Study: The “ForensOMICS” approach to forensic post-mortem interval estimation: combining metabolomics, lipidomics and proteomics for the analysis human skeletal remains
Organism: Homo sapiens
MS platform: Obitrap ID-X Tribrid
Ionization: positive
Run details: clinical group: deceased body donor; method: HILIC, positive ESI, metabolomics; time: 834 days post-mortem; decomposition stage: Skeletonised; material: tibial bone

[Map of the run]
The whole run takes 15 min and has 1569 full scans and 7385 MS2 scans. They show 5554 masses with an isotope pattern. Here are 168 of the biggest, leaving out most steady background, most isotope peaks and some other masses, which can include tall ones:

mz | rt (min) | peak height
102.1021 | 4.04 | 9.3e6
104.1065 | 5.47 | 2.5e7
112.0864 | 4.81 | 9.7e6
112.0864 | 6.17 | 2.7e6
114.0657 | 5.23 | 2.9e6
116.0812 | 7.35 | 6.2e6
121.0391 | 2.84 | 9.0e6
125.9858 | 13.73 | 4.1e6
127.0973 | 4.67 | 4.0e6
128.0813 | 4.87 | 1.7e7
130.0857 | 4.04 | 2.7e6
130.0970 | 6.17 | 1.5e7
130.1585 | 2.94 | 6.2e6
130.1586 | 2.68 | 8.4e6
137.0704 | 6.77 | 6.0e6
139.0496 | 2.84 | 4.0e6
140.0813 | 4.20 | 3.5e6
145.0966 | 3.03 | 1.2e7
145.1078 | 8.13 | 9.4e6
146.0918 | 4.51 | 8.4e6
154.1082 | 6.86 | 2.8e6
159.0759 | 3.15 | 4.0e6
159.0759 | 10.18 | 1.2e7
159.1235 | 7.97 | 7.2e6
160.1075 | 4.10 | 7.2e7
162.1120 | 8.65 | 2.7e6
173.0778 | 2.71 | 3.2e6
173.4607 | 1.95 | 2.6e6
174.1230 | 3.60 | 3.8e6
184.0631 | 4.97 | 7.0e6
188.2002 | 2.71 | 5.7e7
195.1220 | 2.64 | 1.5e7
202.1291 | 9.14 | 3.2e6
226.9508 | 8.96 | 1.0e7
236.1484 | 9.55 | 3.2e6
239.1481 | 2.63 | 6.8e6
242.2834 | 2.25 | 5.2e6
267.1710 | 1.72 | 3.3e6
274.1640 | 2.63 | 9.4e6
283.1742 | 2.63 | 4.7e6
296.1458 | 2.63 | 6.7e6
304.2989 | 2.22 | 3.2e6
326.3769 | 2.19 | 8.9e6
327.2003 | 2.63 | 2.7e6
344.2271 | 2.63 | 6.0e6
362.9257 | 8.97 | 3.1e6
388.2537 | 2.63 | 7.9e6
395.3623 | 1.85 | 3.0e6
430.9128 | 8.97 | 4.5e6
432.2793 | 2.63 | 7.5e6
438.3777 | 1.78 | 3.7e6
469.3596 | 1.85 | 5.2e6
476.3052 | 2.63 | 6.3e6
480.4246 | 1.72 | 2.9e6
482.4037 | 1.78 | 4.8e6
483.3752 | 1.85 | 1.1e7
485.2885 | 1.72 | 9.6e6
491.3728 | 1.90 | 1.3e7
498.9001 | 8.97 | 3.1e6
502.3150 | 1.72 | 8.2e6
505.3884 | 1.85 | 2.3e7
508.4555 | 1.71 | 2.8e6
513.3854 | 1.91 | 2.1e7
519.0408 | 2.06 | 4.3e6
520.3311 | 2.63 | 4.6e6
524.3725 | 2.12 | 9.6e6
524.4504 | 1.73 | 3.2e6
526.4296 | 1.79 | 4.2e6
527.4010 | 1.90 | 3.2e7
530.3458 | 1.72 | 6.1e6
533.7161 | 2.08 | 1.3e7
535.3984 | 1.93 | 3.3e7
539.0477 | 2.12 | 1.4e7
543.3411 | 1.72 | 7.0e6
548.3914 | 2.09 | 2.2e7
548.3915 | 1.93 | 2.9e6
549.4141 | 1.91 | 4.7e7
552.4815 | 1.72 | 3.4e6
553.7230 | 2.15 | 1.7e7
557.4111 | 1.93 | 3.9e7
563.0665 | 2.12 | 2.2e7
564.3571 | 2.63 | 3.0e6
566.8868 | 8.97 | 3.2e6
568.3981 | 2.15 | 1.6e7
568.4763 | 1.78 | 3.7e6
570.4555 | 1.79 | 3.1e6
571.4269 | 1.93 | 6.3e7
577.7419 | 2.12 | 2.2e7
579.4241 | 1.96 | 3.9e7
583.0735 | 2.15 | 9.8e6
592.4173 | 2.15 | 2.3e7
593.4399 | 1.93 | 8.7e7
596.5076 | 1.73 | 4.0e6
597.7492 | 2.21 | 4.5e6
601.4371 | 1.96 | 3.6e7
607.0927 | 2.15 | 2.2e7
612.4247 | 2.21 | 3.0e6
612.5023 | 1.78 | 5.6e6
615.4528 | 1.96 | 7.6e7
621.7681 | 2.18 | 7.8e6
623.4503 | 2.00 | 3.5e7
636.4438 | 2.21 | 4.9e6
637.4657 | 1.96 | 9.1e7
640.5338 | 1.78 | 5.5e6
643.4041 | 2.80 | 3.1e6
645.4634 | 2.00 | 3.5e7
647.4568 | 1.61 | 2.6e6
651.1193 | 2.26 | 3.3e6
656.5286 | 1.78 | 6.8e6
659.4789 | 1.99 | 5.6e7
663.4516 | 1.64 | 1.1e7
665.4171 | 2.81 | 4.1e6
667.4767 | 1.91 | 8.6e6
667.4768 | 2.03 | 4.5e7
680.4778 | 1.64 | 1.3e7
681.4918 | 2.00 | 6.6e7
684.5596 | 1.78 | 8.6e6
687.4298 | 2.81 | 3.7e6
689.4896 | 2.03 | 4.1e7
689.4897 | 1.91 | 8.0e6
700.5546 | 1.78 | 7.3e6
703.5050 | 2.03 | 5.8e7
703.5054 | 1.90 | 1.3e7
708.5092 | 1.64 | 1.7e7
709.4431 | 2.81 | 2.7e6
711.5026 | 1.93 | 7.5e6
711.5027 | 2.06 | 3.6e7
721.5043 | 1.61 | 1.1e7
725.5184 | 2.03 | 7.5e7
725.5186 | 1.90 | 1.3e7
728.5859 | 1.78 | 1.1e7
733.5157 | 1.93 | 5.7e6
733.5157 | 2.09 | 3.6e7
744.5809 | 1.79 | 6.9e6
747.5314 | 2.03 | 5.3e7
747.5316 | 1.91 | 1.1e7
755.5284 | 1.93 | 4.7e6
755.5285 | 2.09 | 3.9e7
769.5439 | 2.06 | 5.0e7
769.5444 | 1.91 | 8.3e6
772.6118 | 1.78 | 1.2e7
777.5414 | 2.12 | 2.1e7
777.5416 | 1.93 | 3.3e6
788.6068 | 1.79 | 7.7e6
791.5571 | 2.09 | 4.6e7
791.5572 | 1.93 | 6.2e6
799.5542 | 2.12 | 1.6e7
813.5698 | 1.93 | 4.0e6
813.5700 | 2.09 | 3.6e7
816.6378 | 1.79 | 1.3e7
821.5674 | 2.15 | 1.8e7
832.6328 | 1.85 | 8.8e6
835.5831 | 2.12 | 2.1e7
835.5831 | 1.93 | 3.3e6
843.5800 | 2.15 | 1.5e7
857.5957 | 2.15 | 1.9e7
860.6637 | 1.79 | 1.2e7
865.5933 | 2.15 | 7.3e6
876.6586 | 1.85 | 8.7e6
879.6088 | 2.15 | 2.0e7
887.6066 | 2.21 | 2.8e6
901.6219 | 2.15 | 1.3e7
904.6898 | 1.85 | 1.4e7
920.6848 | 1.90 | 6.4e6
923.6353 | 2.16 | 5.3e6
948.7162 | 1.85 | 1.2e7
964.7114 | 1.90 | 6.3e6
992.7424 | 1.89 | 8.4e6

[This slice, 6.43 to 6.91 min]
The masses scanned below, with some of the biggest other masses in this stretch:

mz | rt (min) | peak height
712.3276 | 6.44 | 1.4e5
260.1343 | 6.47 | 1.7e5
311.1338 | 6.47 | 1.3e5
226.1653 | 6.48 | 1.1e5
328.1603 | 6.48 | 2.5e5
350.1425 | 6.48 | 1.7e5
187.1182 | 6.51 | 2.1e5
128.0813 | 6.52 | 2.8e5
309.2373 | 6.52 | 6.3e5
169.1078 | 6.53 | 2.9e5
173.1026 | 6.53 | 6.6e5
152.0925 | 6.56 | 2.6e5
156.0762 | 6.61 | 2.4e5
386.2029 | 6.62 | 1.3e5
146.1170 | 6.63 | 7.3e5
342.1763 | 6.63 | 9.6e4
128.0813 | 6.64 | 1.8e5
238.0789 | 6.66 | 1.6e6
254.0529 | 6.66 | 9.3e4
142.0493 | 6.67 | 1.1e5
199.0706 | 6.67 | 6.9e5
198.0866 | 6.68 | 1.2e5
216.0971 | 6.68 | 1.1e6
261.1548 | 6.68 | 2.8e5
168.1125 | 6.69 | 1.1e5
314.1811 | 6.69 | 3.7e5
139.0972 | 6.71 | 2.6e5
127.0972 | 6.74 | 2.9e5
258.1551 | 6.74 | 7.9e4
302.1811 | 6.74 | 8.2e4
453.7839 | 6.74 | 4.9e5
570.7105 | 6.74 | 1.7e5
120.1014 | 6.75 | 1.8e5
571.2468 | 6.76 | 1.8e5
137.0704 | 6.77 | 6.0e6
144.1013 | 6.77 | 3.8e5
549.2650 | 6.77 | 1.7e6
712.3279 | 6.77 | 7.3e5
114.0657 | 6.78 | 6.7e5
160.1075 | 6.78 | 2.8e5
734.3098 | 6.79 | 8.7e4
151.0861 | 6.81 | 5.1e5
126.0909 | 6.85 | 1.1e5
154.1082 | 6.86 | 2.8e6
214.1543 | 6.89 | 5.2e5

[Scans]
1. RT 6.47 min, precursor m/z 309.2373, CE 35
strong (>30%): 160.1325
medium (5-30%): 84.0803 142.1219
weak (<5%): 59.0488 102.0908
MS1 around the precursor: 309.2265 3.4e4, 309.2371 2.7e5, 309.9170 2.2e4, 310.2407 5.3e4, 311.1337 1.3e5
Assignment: Likely formula C14H32N2O5 ([M+H]+, ion C14H33N2O5+). Likely class: Organonitrogen compounds.
Annotated peaks: 59.0488: C3H7O+; 84.0803: C5H10N+; 102.0908: C5H12NO+; 142.1219: C8H16NO+; 160.1325: C8H18NO2+ (loss of C6H15NO3)
Candidates for C14H32N2O5 [M+H]+, with the chance of each: CC(O)CN(CC[N+]([O-])(CC(C)O)CC(C)O)CC(C)O (in silico), p=12%; CC(O)CN(CCN(CC(C)O)CC(O)CO)CC(C)O (in silico), p=6%; not listed, p=82%

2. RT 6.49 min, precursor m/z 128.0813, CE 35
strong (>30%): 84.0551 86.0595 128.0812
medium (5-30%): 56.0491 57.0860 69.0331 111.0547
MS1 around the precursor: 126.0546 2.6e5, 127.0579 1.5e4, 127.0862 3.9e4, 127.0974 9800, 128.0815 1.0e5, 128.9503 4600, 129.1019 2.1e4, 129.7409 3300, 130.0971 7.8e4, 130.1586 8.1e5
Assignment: Composition C5H10N3O+; not identified further.
Annotated peaks: 56.0491: C3H6N+ (loss of C2H4N2O); 69.0331: C4H5O+ (loss of CH5N3); 84.0551: C3H6N3+ (loss of C2H4O); 86.0595: C4H8NO+ (loss of CH2N2); 111.0547: C5H7N2O+ (loss of NH3); 128.0812: C5H10N3O+ precursor

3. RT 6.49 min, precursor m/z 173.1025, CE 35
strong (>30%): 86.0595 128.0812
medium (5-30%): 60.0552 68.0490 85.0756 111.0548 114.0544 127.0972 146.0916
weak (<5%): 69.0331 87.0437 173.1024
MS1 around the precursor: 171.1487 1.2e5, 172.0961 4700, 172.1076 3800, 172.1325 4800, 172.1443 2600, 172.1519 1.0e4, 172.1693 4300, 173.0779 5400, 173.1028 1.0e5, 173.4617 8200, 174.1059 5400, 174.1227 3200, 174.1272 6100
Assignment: Likely formula C6H12N4O2 ([M+H]+, ion C6H13N4O2+). Likely class: Carboxylic acids and derivatives.
Annotated peaks: 68.0490: C4H6N+ (loss of C2H7N3O2); 69.0331: C4H5O+ (loss of C2H8N4O); 85.0756: C4H9N2+ (loss of C2H4N2O2); 86.0595: C4H8NO+ (loss of C2H5N3O); 111.0548: C5H7N2O+ (loss of CH6N2O); 114.0544: C5H8NO2+ (loss of CH5N3); 127.0972: C5H11N4+ (loss of CH2O2); 128.0812: C5H10N3O+ (loss of CH3NO); 146.0916: C5H12N3O2+ (loss of HCN); 173.1024: C6H13N4O2+ precursor

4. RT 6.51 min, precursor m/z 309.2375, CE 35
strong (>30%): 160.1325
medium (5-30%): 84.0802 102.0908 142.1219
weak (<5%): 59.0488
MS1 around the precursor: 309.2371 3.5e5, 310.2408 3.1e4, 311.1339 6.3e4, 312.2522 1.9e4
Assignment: Likely formula C14H32N2O5 ([M+H]+, ion C14H33N2O5+). Likely class: Organonitrogen compounds.
Annotated peaks: 59.0488: C3H7O+; 84.0802: C5H10N+; 102.0908: C5H12NO+; 142.1219: C8H16NO+; 160.1325: C8H18NO2+ (loss of C6H15NO3)
Candidates for C14H32N2O5 [M+H]+, with the chance of each: CC(O)CN(CC[N+]([O-])(CC(C)O)CC(C)O)CC(C)O (in silico), p=12%; CC(O)CN(CCN(CC(C)O)CC(O)CO)CC(C)O (in silico), p=6%; not listed, p=82%

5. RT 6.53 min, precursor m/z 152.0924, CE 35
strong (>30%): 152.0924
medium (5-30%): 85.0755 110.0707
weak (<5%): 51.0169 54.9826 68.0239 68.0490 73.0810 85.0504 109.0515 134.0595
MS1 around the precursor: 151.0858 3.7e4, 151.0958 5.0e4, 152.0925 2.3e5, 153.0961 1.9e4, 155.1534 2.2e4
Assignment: Likely formula C6H9N5 ([M+H]+, ion C6H10N5+).
Annotated peaks: 68.0490: C4H6N+ (loss of C2H4N4); 85.0755: C4H9N2+ (loss of C2HN3); 110.0707: C5H8N3+ (loss of CH2N2); 152.0924: C6H10N5+ precursor
Candidates for C6H9N5 [M+H]+, with the chance of each: 6-cyclopropyl-1,3,5-triazine-2,4-diamine, Nc1nc(N)nc(C2CC2)n1, p=7%; 6-prop-1-en-2-yl-1,3,5-triazine-2,4-diamine, C=C(C)c1nc(N)nc(N)n1, p=6%; N=c1nc(N)nc2n1CCC2 (in silico), p=3%; not listed, p=84%

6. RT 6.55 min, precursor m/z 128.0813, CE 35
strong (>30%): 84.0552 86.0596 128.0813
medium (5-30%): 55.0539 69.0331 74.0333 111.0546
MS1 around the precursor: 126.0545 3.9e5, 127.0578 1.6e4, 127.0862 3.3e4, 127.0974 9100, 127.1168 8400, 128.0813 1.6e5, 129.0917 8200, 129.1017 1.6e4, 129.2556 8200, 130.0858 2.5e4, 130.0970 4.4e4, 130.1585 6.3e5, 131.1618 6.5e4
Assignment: Composition C5H10N3O+; not identified further.
Annotated peaks: 55.0539: C4H7+ (loss of CH3N3O); 69.0331: C4H5O+ (loss of CH5N3); 84.0552: C3H6N3+ (loss of C2H4O); 86.0596: C4H8NO+ (loss of CH2N2); 111.0546: C5H7N2O+ (loss of NH3); 128.0813: C5H10N3O+ precursor

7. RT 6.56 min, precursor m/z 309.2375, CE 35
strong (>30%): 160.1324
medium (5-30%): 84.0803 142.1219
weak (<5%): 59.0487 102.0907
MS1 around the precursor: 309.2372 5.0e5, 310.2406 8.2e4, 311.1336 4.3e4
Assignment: Likely formula C14H32N2O5 ([M+H]+, ion C14H33N2O5+). Likely class: Organonitrogen compounds.
Annotated peaks: 59.0487: C3H7O+; 84.0803: C5H10N+; 102.0907: C5H12NO+; 142.1219: C8H16NO+; 160.1324: C8H18NO2+ (loss of C6H15NO3)
Candidates for C14H32N2O5 [M+H]+, with the chance of each: CC(O)CN(CC[N+]([O-])(CC(C)O)CC(C)O)CC(C)O (in silico), p=12%; CC(O)CN(CCN(CC(C)O)CC(O)CO)CC(C)O (in silico), p=6%; not listed, p=82%

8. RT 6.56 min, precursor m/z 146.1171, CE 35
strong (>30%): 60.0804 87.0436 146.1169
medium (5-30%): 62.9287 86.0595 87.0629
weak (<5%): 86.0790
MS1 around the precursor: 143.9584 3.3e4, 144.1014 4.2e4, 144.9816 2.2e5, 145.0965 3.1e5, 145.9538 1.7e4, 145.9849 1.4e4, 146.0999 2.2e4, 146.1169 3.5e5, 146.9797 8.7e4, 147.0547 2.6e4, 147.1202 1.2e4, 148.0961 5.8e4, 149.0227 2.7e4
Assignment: Composition C7H16NO2+; not identified further.
Annotated peaks: 60.0804: C3H10N+ (loss of C4H6O2); 86.0595: C4H8NO+ (loss of C3H8O); 87.0436: C4H7O2+ (loss of C3H9N); 146.1169: C7H16NO2+ precursor

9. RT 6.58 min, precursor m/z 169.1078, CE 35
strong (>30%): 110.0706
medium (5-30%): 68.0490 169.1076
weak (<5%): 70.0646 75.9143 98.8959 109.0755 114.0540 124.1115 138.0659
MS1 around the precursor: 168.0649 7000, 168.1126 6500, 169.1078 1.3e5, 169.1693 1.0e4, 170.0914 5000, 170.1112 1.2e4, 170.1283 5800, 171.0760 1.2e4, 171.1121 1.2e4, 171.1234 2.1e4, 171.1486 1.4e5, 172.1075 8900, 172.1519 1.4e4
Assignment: Likely formula C7H12N4O ([M+H]+, ion C7H13N4O+).
Annotated peaks: 68.0490: C4H6N+ (loss of C3H7N3O); 109.0755: C6H9N2+ (loss of CH4N2O); 110.0706: C5H8N3+ (loss of C2H5NO); 169.1076: C7H13N4O+ precursor

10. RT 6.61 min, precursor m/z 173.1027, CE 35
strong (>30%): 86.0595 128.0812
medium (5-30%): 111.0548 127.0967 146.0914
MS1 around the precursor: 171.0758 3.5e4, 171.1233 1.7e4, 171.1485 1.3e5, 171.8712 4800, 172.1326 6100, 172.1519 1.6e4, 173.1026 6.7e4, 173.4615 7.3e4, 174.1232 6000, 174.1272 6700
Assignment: Likely formula C6H12N4O2 ([M+H]+, ion C6H13N4O2+). Likely class: Carboxylic acids and derivatives.
Annotated peaks: 86.0595: C4H8NO+ (loss of C2H5N3O); 111.0548: C5H7N2O+ (loss of CH6N2O); 127.0967: C5H11N4+ (loss of CH2O2); 128.0812: C5H10N3O+ (loss of CH3NO); 146.0914: C5H12N3O2+ (loss of HCN)

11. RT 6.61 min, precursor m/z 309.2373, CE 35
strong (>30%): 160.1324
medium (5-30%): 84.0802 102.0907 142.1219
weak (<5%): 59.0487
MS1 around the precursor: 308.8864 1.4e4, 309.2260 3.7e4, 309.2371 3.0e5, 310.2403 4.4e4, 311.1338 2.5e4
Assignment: Likely formula C14H32N2O5 ([M+H]+, ion C14H33N2O5+). Likely class: Organonitrogen compounds.
Annotated peaks: 59.0487: C3H7O+; 84.0802: C5H10N+; 102.0907: C5H12NO+; 142.1219: C8H16NO+; 160.1324: C8H18NO2+ (loss of C6H15NO3)
Candidates for C14H32N2O5 [M+H]+, with the chance of each: CC(O)CN(CC[N+]([O-])(CC(C)O)CC(C)O)CC(C)O (in silico), p=12%; CC(O)CN(CCN(CC(C)O)CC(O)CO)CC(C)O (in silico), p=6%; not listed, p=82%

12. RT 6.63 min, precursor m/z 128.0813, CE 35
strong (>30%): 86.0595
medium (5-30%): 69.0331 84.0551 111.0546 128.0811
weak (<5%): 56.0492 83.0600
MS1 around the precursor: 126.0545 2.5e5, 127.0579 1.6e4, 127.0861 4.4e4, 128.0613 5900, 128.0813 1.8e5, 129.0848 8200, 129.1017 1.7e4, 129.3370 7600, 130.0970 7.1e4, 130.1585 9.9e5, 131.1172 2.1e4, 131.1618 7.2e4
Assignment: Composition C5H10N3O+; not identified further.
Annotated peaks: 69.0331: C4H5O+ (loss of CH5N3); 84.0551: C3H6N3+ (loss of C2H4O); 86.0595: C4H8NO+ (loss of CH2N2); 111.0546: C5H7N2O+ (loss of NH3); 128.0811: C5H10N3O+ precursor

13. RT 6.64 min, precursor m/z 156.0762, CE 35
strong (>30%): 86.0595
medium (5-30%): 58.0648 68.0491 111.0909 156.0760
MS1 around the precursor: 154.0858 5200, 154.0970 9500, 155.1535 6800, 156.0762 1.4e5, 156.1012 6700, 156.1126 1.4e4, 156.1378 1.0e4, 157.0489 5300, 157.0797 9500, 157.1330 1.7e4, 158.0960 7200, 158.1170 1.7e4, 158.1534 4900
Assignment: Likely formula C6H9N3O2 ([M+H]+, ion C6H10N3O2+).
Annotated peaks: 58.0648: C3H8N+ (loss of C3H2N2O2); 68.0491: C4H6N+ (loss of C2H4N2O2); 86.0595: C4H8NO+ (loss of C2H2N2O); 156.0760: C6H10N3O2+ precursor

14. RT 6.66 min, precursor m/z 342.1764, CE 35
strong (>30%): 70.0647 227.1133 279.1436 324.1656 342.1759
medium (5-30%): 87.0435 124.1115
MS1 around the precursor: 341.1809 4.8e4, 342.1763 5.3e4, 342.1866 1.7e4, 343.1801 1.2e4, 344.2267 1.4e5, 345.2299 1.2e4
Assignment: Neutral losses: H2O to 324.1656.

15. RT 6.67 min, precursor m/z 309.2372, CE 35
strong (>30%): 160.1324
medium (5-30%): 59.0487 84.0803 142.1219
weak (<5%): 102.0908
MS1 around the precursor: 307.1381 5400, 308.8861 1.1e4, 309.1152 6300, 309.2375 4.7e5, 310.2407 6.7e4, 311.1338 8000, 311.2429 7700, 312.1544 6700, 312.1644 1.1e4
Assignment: Likely formula C14H32N2O5 ([M+H]+, ion C14H33N2O5+). Likely class: Organonitrogen compounds.
Annotated peaks: 59.0487: C3H7O+; 84.0803: C5H10N+; 102.0908: C5H12NO+; 142.1219: C8H16NO+; 160.1324: C8H18NO2+ (loss of C6H15NO3)
Candidates for C14H32N2O5 [M+H]+, with the chance of each: CC(O)CN(CC[N+]([O-])(CC(C)O)CC(C)O)CC(C)O (in silico), p=12%; CC(O)CN(CCN(CC(C)O)CC(O)CO)CC(C)O (in silico), p=6%; not listed, p=82%

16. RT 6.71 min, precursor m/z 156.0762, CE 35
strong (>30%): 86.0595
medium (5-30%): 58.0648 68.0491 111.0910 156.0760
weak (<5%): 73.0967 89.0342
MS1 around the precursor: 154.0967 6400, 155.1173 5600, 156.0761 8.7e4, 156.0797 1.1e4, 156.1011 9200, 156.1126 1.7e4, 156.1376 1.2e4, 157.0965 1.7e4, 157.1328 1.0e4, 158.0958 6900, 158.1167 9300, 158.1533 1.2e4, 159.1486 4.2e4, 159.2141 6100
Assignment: Likely formula C6H9N3O2 ([M+H]+, ion C6H10N3O2+).
Annotated peaks: 58.0648: C3H8N+ (loss of C3H2N2O2); 68.0491: C4H6N+ (loss of C2H4N2O2); 86.0595: C4H8NO+ (loss of C2H2N2O); 156.0760: C6H10N3O2+ precursor

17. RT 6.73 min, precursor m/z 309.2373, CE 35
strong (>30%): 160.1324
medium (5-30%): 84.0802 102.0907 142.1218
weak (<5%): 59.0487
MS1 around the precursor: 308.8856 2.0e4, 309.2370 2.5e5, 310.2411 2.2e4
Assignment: Likely formula C14H32N2O5 ([M+H]+, ion C14H33N2O5+). Likely class: Organonitrogen compounds.
Annotated peaks: 59.0487: C3H7O+; 84.0802: C5H10N+; 102.0907: C5H12NO+; 142.1218: C8H16NO+; 160.1324: C8H18NO2+ (loss of C6H15NO3)
Candidates for C14H32N2O5 [M+H]+, with the chance of each: CC(O)CN(CC[N+]([O-])(CC(C)O)CC(C)O)CC(C)O (in silico), p=12%; CC(O)CN(CCN(CC(C)O)CC(O)CO)CC(C)O (in silico), p=6%; not listed, p=82%

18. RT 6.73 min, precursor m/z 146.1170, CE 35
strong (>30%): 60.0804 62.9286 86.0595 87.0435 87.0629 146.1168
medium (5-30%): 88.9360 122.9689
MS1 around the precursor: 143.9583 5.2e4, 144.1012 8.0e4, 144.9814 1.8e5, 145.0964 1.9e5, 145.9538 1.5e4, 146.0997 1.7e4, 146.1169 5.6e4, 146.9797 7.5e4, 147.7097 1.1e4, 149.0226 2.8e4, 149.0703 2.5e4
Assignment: Composition C7H16NO2+; not identified further.
Annotated peaks: 60.0804: C3H10N+ (loss of C4H6O2); 86.0595: C4H8NO+ (loss of C3H8O); 87.0435: C4H7O2+ (loss of C3H9N); 146.1168: C7H16NO2+ precursor

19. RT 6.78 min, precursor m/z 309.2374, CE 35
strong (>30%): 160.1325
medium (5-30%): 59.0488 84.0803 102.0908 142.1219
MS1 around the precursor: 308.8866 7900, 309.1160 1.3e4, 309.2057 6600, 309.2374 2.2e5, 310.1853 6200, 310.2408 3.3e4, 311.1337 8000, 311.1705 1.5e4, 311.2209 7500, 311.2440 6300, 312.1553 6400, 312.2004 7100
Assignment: Likely formula C14H32N2O5 ([M+H]+, ion C14H33N2O5+). Likely class: Organonitrogen compounds.
Annotated peaks: 59.0488: C3H7O+; 84.0803: C5H10N+; 102.0908: C5H12NO+; 142.1219: C8H16NO+; 160.1325: C8H18NO2+ (loss of C6H15NO3)
Candidates for C14H32N2O5 [M+H]+, with the chance of each: CC(O)CN(CC[N+]([O-])(CC(C)O)CC(C)O)CC(C)O (in silico), p=12%; CC(O)CN(CCN(CC(C)O)CC(O)CO)CC(C)O (in silico), p=6%; not listed, p=82%

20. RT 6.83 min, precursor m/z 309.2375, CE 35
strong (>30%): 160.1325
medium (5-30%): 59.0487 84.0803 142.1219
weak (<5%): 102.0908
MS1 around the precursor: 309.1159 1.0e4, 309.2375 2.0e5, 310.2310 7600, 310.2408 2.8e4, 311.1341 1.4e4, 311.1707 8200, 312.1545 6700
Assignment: Likely formula C14H32N2O5 ([M+H]+, ion C14H33N2O5+). Likely class: Organonitrogen compounds.
Annotated peaks: 59.0487: C3H7O+; 84.0803: C5H10N+; 142.1219: C8H16NO+; 160.1325: C8H18NO2+ (loss of C6H15NO3)
Candidates for C14H32N2O5 [M+H]+, with the chance of each: CC(O)CN(CC[N+]([O-])(CC(C)O)CC(C)O)CC(C)O (in silico), p=12%; CC(O)CN(CCN(CC(C)O)CC(O)CO)CC(C)O (in silico), p=6%; not listed, p=82%

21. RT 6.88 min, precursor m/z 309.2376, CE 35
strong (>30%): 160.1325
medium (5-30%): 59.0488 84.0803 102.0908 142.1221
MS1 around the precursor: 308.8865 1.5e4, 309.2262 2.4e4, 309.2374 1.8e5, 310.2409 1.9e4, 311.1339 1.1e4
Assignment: Likely formula C14H32N2O5 ([M+H]+, ion C14H33N2O5+). Likely class: Organonitrogen compounds.
Annotated peaks: 59.0488: C3H7O+; 84.0803: C5H10N+; 102.0908: C5H12NO+; 142.1221: C8H16NO+; 160.1325: C8H18NO2+ (loss of C6H15NO3)
Candidates for C14H32N2O5 [M+H]+, with the chance of each: CC(O)CN(CC[N+]([O-])(CC(C)O)CC(C)O)CC(C)O (in silico), p=12%; CC(O)CN(CCN(CC(C)O)CC(O)CO)CC(C)O (in silico), p=6%; not listed, p=82%

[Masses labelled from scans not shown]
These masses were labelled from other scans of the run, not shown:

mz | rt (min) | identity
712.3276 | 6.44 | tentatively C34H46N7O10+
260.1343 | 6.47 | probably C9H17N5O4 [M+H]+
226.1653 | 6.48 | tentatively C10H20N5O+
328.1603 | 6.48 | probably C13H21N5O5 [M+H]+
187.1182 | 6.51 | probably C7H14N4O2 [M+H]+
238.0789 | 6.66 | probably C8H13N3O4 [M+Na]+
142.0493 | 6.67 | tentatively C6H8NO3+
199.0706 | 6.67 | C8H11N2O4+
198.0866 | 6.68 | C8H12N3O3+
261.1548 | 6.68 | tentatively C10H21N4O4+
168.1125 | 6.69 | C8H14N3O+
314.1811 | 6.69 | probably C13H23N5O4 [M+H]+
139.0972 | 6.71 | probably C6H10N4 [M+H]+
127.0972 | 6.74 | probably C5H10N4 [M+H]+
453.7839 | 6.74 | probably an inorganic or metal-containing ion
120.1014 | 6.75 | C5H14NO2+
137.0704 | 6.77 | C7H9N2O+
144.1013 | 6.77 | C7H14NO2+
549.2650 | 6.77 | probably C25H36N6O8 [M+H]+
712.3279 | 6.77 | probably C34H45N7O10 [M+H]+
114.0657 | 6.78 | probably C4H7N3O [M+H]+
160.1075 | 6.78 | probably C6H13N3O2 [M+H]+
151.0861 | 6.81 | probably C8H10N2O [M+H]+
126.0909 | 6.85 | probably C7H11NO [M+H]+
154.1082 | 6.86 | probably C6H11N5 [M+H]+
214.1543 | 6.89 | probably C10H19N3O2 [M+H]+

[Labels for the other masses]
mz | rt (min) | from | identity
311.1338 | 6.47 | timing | probably [M+H-NH3]+ of the molecule that gives 328.1603 (C13H21N5O5)
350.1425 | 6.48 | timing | probably [M+Na]+ of the molecule that gives 328.1603 (C13H21N5O5)
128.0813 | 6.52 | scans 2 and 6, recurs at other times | C5H10N3O+ (perhaps background, or a peak's tail)
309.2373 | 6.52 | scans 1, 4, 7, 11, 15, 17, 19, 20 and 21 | probably C14H32N2O5 [M+H]+
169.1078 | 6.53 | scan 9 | probably C7H12N4O [M+H]+
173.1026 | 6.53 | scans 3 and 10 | probably C6H12N4O2 [M+H]+
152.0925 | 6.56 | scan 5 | probably C6H9N5 [M+H]+
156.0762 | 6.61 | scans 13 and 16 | probably C6H9N3O2 [M+H]+
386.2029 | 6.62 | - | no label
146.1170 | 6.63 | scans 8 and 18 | C7H16NO2+
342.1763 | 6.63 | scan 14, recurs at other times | no label (perhaps background, or a peak's tail)
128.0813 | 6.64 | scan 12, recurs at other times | C5H10N3O+ (perhaps background, or a peak's tail)
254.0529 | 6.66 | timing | probably [M+K]+ of the molecule that gives 238.0789 (C8H13N3O4)
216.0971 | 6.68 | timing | probably [M+H]+ of the molecule that gives 238.0789 (C8H13N3O4)
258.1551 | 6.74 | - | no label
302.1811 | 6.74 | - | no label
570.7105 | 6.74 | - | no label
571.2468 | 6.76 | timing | probably [M+Na]+ of the molecule that gives 549.2650 (C25H36N6O8)
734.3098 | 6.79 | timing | probably [M+Na]+ of the molecule that gives 712.3279 (C34H45N7O10)

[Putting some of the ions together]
- At 6.48 min, 3 masses probably come from one molecule, C13H21N5O5: 328.1603 [M+H]+, 350.1425 [M+Na]+ and 311.1338 [M+H-NH3]+.
- At 6.66 min, 3 masses probably come from one molecule, C8H13N3O4: 238.0789 [M+Na]+, 216.0971 [M+H]+ and 254.0529 [M+K]+.
- At 6.77 min, 2 masses probably come from one molecule, C25H36N6O8: 549.2650 [M+H]+ and 571.2468 [M+Na]+.
- At 6.77 min, 2 masses probably come from one molecule, C34H45N7O10: 712.3279 [M+H]+ and 734.3098 [M+Na]+.